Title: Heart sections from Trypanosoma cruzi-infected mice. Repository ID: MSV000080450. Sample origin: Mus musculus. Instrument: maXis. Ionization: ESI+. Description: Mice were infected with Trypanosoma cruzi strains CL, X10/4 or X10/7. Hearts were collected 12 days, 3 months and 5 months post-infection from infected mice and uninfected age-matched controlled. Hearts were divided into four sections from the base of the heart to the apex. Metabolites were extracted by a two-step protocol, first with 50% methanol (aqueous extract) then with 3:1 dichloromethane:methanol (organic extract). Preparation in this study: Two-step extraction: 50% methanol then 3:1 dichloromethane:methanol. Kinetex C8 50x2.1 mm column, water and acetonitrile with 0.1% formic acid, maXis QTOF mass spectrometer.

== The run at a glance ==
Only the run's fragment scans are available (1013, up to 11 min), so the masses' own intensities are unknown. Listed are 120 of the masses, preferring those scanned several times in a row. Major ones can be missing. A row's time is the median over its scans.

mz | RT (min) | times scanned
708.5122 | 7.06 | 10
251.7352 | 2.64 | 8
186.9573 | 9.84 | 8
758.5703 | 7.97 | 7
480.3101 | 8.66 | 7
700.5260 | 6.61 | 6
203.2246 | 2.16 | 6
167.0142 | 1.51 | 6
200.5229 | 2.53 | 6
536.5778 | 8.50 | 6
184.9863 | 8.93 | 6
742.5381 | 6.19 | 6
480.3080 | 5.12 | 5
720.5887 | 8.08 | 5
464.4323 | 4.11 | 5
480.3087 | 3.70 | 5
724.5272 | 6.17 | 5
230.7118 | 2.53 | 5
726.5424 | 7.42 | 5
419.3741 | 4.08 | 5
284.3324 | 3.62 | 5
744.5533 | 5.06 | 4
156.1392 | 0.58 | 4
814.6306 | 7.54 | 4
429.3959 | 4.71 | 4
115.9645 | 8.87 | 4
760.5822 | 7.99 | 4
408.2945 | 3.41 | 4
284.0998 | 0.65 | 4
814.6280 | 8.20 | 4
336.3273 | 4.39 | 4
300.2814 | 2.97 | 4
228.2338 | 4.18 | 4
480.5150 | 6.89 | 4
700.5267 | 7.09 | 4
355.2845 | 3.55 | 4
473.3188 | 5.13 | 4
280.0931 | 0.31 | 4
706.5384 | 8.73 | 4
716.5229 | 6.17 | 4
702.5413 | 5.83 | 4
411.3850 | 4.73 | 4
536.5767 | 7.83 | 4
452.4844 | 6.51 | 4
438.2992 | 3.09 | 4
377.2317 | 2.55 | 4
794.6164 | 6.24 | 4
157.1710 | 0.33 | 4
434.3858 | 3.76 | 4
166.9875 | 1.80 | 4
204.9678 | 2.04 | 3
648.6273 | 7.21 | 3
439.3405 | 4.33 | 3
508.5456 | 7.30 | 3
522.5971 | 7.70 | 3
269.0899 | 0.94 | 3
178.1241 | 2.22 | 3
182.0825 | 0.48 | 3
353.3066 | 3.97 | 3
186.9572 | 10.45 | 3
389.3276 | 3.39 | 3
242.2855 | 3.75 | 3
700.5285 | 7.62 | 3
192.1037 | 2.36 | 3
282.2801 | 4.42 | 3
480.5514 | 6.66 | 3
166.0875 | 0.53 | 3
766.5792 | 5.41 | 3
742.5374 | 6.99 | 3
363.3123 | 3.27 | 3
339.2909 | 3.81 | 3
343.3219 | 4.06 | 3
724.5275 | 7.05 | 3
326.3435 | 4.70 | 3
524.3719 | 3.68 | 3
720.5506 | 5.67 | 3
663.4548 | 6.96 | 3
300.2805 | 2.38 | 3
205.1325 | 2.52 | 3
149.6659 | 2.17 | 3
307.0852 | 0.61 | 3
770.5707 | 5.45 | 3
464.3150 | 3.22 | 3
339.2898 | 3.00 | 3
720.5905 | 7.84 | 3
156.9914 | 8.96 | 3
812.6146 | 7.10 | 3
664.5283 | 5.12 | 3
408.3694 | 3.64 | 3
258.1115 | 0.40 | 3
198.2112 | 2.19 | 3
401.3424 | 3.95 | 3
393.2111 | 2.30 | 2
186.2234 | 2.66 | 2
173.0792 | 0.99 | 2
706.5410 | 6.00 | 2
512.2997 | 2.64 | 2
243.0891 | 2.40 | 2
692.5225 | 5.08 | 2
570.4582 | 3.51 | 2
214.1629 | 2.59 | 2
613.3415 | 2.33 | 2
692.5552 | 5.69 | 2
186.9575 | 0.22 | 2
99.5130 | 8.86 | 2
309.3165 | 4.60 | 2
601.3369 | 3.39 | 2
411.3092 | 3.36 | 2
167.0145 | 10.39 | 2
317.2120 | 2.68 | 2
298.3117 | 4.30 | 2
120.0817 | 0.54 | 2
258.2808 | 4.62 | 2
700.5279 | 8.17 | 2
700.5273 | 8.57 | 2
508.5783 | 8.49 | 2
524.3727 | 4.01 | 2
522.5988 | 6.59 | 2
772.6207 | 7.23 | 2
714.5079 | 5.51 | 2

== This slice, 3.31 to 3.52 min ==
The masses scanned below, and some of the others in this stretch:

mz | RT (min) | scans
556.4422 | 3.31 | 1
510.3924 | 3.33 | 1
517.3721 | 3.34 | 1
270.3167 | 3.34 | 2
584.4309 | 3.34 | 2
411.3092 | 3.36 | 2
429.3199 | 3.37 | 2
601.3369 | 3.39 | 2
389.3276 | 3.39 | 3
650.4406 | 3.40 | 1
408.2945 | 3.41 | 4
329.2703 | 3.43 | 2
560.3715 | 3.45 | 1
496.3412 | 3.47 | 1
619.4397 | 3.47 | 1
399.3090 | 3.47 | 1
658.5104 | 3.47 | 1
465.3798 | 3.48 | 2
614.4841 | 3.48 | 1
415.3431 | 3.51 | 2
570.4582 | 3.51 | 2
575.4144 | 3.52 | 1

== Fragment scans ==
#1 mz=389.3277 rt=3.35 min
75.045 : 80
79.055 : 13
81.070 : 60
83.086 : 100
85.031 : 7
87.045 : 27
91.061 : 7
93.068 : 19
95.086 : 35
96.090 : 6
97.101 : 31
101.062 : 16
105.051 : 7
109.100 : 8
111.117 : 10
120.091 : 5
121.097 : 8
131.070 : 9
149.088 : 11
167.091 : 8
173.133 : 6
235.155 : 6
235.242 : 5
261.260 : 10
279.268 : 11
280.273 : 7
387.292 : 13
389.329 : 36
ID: Likely formula C22H44O5 ([M+H]+, ion C22H45O5+). Confidence 0.71.
Assigned peaks: 75.045 = C3H7O2+; 79.055 = C6H7+; 81.070 = C6H9+; 83.086 = C6H11+; 87.045 = C4H7O2+; 93.068 = C7H9+; 95.086 = C7H11+; 97.101 = C7H13+; 109.100 = C8H13+; 111.117 = C8H15+; 131.070 = C6H11O3+; 167.091 = C6H15O5+; 173.133 = C13H17+; 235.155 = C11H23O5+; 261.260 = C19H33+; 279.268 = C19H35O+; 389.329 = C22H45O5+ precursor

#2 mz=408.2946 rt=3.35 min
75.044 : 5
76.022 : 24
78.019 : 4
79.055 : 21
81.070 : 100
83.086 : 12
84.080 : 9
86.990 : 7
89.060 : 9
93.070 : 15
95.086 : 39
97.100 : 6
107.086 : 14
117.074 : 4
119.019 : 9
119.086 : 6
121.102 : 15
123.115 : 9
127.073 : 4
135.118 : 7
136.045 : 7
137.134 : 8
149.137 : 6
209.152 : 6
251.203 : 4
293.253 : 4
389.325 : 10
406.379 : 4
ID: Fragments with one fitting formula: 137.134 C10H17+, 135.118 C10H15+, 121.102 C9H13+, 97.100 C7H13+, 89.060 C4H9O2+, 84.080 C5H10N+, 83.086 C6H11+, 79.055 C6H7+, 75.044 C3H7O2+. Tentative formulas, best first: C20H42NO7+ 0.47; C24H42NO2S+ 0.47.

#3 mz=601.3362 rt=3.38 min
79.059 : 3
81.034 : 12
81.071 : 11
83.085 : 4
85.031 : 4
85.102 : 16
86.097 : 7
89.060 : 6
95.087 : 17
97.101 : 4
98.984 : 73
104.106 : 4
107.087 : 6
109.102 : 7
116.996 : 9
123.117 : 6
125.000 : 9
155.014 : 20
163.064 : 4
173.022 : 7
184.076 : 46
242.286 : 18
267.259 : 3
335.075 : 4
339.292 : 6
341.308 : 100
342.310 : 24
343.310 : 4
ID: Fragments with one fitting formula: 109.102 C8H13+, 107.087 C8H11+, 95.087 C7H11+, 89.060 C4H9O2+, 86.097 C5H12N+, 85.102 C6H13+, 81.071 C6H9+.

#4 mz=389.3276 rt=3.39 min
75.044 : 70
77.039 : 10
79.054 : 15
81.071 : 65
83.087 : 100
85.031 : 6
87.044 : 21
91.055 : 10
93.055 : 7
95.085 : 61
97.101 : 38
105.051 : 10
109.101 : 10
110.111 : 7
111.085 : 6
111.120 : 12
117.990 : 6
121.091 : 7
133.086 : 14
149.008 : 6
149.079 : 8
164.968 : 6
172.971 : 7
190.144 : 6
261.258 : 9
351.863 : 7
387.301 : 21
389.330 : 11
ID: Tentative composition C22H45O5+. This scan alone may not settle the call. Confidence 0.72.
Assigned peaks: 75.044 = C3H7O2+; 77.039 = C6H5+; 79.054 = C6H7+; 81.071 = C6H9+; 83.087 = C6H11+; 87.044 = C4H7O2+; 91.055 = C7H7+; 93.055 = C3H9O3+; 95.085 = C7H11+; 97.101 = C7H13+; 109.101 = C8H13+; 149.079 = C6H13O4+; 261.258 = C19H33+; 389.330 = C22H45O5+ precursor

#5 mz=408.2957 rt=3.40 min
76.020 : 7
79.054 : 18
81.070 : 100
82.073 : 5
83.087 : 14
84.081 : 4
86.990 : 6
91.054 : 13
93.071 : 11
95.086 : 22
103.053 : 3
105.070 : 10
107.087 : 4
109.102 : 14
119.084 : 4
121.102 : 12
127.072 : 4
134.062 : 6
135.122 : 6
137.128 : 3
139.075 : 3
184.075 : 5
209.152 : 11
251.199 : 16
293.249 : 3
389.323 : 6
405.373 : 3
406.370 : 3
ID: Fragments with one fitting formula: 121.102 C9H13+, 95.086 C7H11+, 93.071 C7H9+, 83.087 C6H11+.

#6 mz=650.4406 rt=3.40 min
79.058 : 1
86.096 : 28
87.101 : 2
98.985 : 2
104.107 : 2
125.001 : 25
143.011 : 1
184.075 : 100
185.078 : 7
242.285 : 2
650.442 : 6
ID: A weak lead: PC 25:1;O, C33H65NO9P, [M]+. Confidence 0.70.
Assigned peaks: 86.096 = C5H12N+; 650.442 = C33H65NO9P+ precursor

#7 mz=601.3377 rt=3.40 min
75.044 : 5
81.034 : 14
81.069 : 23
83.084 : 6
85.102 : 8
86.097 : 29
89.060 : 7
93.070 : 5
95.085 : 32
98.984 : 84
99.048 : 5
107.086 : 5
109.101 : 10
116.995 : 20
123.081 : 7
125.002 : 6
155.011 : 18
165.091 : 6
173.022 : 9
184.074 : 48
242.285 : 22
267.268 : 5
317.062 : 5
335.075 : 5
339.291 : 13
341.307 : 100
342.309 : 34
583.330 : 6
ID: Fragments with one fitting formula: 89.060 C4H9O2+, 86.097 C5H12N+, 85.102 C6H13+, 83.084 C6H11+.

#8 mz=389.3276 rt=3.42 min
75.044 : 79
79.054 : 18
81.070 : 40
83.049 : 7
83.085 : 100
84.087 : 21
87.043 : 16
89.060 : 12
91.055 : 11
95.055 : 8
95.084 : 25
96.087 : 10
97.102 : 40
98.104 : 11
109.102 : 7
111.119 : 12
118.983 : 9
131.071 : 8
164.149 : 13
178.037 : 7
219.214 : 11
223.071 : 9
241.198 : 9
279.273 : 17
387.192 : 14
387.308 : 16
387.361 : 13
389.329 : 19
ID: Tentative composition C22H45O5+. This scan alone may not settle the call. Confidence 0.72.
Assigned peaks: 75.044 = C3H7O2+; 79.054 = C6H7+; 81.070 = C6H9+; 83.049 = C5H7O+; 83.085 = C6H11+; 87.043 = C4H7O2+; 91.055 = C7H7+; 95.084 = C7H11+; 97.102 = C7H13+; 109.102 = C8H13+; 111.119 = C8H15+; 131.071 = C6H11O3+; 389.329 = C22H45O5+ precursor

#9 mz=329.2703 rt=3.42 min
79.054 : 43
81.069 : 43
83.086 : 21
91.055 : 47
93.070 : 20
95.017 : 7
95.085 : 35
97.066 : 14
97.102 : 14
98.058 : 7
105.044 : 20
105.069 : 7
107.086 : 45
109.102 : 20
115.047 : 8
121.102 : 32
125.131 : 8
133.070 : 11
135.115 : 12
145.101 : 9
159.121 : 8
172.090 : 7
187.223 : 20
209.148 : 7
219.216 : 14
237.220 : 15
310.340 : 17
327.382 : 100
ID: Tentative composition C19H37O4+. Confidence 0.78.
Assigned peaks: 79.054 = C6H7+; 81.069 = C6H9+; 83.086 = C6H11+; 91.055 = C7H7+; 93.070 = C7H9+; 95.085 = C7H11+; 97.066 = C6H9O+; 97.102 = C7H13+; 105.069 = C8H9+; 107.086 = C8H11+; 109.102 = C8H13+; 121.102 = C9H13+; 125.131 = C9H17+; 135.115 = C10H15+; 145.101 = C11H13+; 237.220 = C16H29O+ (loss of C3H8O3)

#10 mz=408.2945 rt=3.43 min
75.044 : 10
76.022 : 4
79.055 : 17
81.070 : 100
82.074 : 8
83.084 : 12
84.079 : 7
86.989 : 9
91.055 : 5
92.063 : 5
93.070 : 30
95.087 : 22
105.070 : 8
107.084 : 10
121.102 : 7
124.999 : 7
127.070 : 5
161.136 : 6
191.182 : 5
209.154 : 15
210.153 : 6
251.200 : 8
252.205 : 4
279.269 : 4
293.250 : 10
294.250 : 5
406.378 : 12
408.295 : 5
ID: Fragments with one fitting formula: 121.102 C9H13+, 95.087 C7H11+, 84.079 C5H10N+, 83.084 C6H11+, 75.044 C3H7O2+.

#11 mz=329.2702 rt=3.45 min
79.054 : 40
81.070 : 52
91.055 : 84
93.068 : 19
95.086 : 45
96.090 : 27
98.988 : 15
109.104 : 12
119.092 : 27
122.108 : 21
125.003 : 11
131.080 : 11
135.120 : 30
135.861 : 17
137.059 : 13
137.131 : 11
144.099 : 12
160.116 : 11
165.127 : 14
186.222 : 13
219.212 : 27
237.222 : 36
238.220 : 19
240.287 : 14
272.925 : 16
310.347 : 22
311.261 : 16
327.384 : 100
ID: Tentative composition C19H37O4+.

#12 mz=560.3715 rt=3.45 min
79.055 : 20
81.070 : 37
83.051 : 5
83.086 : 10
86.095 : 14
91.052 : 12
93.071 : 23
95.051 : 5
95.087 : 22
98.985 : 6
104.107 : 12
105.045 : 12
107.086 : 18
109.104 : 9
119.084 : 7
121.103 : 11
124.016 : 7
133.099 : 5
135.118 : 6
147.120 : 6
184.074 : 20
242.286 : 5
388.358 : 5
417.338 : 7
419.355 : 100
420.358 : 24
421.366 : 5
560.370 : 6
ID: Composition C29H55NO7P+; not identified further. Confidence 0.99. Likely class: Glycerophospholipids.
Assigned peaks: 79.055 = C6H7+; 81.070 = C6H9+; 83.051 = C5H7O+; 83.086 = C6H11+; 86.095 = C5H12N+; 91.052 = C7H7+; 93.071 = C7H9+; 95.051 = C6H7O+; 95.087 = C7H11+; 98.985 = H4O4P+; 104.107 = C5H14NO+; 107.086 = C8H11+; 119.084 = C9H11+; 121.103 = C9H13+; 124.016 = C2H7NO3P+; 133.099 = C10H13+; 135.118 = C10H15+; 242.286 = C16H36N+; 388.358 = C26H46NO+; 417.338 = C27H45O3+; 419.355 = C27H47O3+; 421.366 = C27H49O3+; 560.370 = C29H55NO7P+ precursor

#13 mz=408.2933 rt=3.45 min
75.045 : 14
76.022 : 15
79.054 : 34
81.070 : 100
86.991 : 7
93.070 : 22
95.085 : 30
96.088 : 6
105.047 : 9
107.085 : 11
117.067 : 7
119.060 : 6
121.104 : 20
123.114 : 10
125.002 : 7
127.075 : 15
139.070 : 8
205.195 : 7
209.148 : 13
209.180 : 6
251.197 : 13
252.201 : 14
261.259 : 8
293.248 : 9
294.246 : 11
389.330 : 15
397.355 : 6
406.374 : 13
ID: Fragments with one fitting formula: 75.045 C3H7O2+.

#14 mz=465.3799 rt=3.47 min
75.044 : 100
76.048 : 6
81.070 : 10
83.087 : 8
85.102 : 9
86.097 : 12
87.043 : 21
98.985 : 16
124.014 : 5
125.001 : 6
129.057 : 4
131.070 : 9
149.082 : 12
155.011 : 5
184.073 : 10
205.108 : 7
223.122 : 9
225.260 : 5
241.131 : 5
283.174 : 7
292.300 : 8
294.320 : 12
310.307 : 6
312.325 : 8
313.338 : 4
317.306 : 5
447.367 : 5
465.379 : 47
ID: Fragments with one fitting formula: 87.043 C4H7O2+, 86.097 C5H12N+, 85.102 C6H13+, 83.087 C6H11+, 75.044 C3H7O2+. Tentative formulas, best first: C26H49N4O3+ 0.24.

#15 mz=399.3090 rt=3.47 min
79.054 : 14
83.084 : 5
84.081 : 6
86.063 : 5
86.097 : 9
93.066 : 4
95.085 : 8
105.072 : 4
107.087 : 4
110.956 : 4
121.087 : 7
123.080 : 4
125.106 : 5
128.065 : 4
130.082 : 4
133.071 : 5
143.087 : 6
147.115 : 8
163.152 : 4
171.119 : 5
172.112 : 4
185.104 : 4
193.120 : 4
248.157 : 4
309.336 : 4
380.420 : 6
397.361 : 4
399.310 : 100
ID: Fragments with one fitting formula: 107.087 C8H11+, 86.097 C5H12N+, 84.081 C5H10N+, 83.084 C6H11+.

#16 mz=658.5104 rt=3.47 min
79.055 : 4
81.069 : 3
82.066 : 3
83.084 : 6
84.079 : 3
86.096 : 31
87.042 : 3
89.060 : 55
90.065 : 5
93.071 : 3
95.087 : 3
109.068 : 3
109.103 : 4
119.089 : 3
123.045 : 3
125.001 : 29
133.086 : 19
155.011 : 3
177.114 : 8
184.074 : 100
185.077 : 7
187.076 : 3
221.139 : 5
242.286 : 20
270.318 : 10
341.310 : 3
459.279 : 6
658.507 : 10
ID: Fragments with one fitting formula: 89.060 C4H9O2+, 86.096 C5H12N+, 83.084 C6H11+.

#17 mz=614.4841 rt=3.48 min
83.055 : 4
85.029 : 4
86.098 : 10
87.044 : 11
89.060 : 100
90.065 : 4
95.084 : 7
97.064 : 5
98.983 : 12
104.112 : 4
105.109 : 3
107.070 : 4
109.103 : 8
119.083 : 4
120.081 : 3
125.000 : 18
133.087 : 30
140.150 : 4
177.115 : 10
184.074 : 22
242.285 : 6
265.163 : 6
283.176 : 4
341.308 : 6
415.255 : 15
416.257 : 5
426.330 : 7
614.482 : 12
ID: Tentative composition C31H68NO10+. Confidence 0.58.
Possible structures for C31H64O10 [M+NH4]+ (probability): CCCCCCCCCCCCCOCCOCCOCCOCCOCCOCCOCCOCCOCCO: 0.22; not listed: 0.78
Assigned peaks: 85.029 = C4H5O2+; 87.044 = C4H7O2+; 89.060 = C4H9O2+; 95.084 = C7H11+; 97.064 = C6H9O+; 107.070 = C4H11O3+; 109.103 = C8H13+; 133.087 = C6H13O3+; 242.285 = C16H36N+; 265.163 = C12H25O6+; 415.255 = C18H39O10+; 614.482 = C31H68NO10+ precursor

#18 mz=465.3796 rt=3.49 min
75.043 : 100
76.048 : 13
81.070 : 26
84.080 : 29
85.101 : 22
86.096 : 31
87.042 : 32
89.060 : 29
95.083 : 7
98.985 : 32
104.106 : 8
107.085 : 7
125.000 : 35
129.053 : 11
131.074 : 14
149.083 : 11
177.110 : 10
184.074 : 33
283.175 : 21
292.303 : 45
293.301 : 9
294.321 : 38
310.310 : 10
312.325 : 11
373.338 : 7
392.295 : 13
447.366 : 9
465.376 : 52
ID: Fragments with one fitting formula: 104.106 C5H14NO+, 89.060 C4H9O2+, 86.096 C5H12N+, 85.101 C6H13+, 84.080 C5H10N+, 75.043 C3H7O2+.

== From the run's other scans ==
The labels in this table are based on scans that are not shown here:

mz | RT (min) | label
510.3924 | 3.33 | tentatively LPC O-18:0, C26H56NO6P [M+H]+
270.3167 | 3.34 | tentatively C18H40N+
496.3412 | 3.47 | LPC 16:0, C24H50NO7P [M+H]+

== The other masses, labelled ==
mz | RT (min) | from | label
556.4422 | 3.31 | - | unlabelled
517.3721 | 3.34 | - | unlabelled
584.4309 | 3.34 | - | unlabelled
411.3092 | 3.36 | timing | probably [M+Na]+ of the molecule that gives 389.3276 (C22H44O5)
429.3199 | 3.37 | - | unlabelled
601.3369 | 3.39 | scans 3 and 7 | unlabelled
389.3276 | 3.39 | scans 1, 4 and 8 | probably C22H44O5 [M+H]+
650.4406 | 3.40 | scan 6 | tentatively PC 25:1;O, C33H65NO9P [M]+
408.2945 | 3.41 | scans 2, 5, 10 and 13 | unlabelled
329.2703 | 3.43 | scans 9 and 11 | tentatively C19H37O4+
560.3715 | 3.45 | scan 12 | C29H55NO7P+
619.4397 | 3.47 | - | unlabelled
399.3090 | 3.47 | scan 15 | unlabelled
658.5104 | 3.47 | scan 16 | unlabelled
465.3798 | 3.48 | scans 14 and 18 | unlabelled
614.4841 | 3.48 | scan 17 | tentatively C31H68NO10+
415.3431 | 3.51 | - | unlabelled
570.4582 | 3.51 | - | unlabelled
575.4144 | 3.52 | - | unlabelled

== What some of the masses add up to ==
- At 3.39 min, 2 masses probably come from one molecule, C22H44O5: 389.3276 [M+H]+ and 411.3092 [M+Na]+.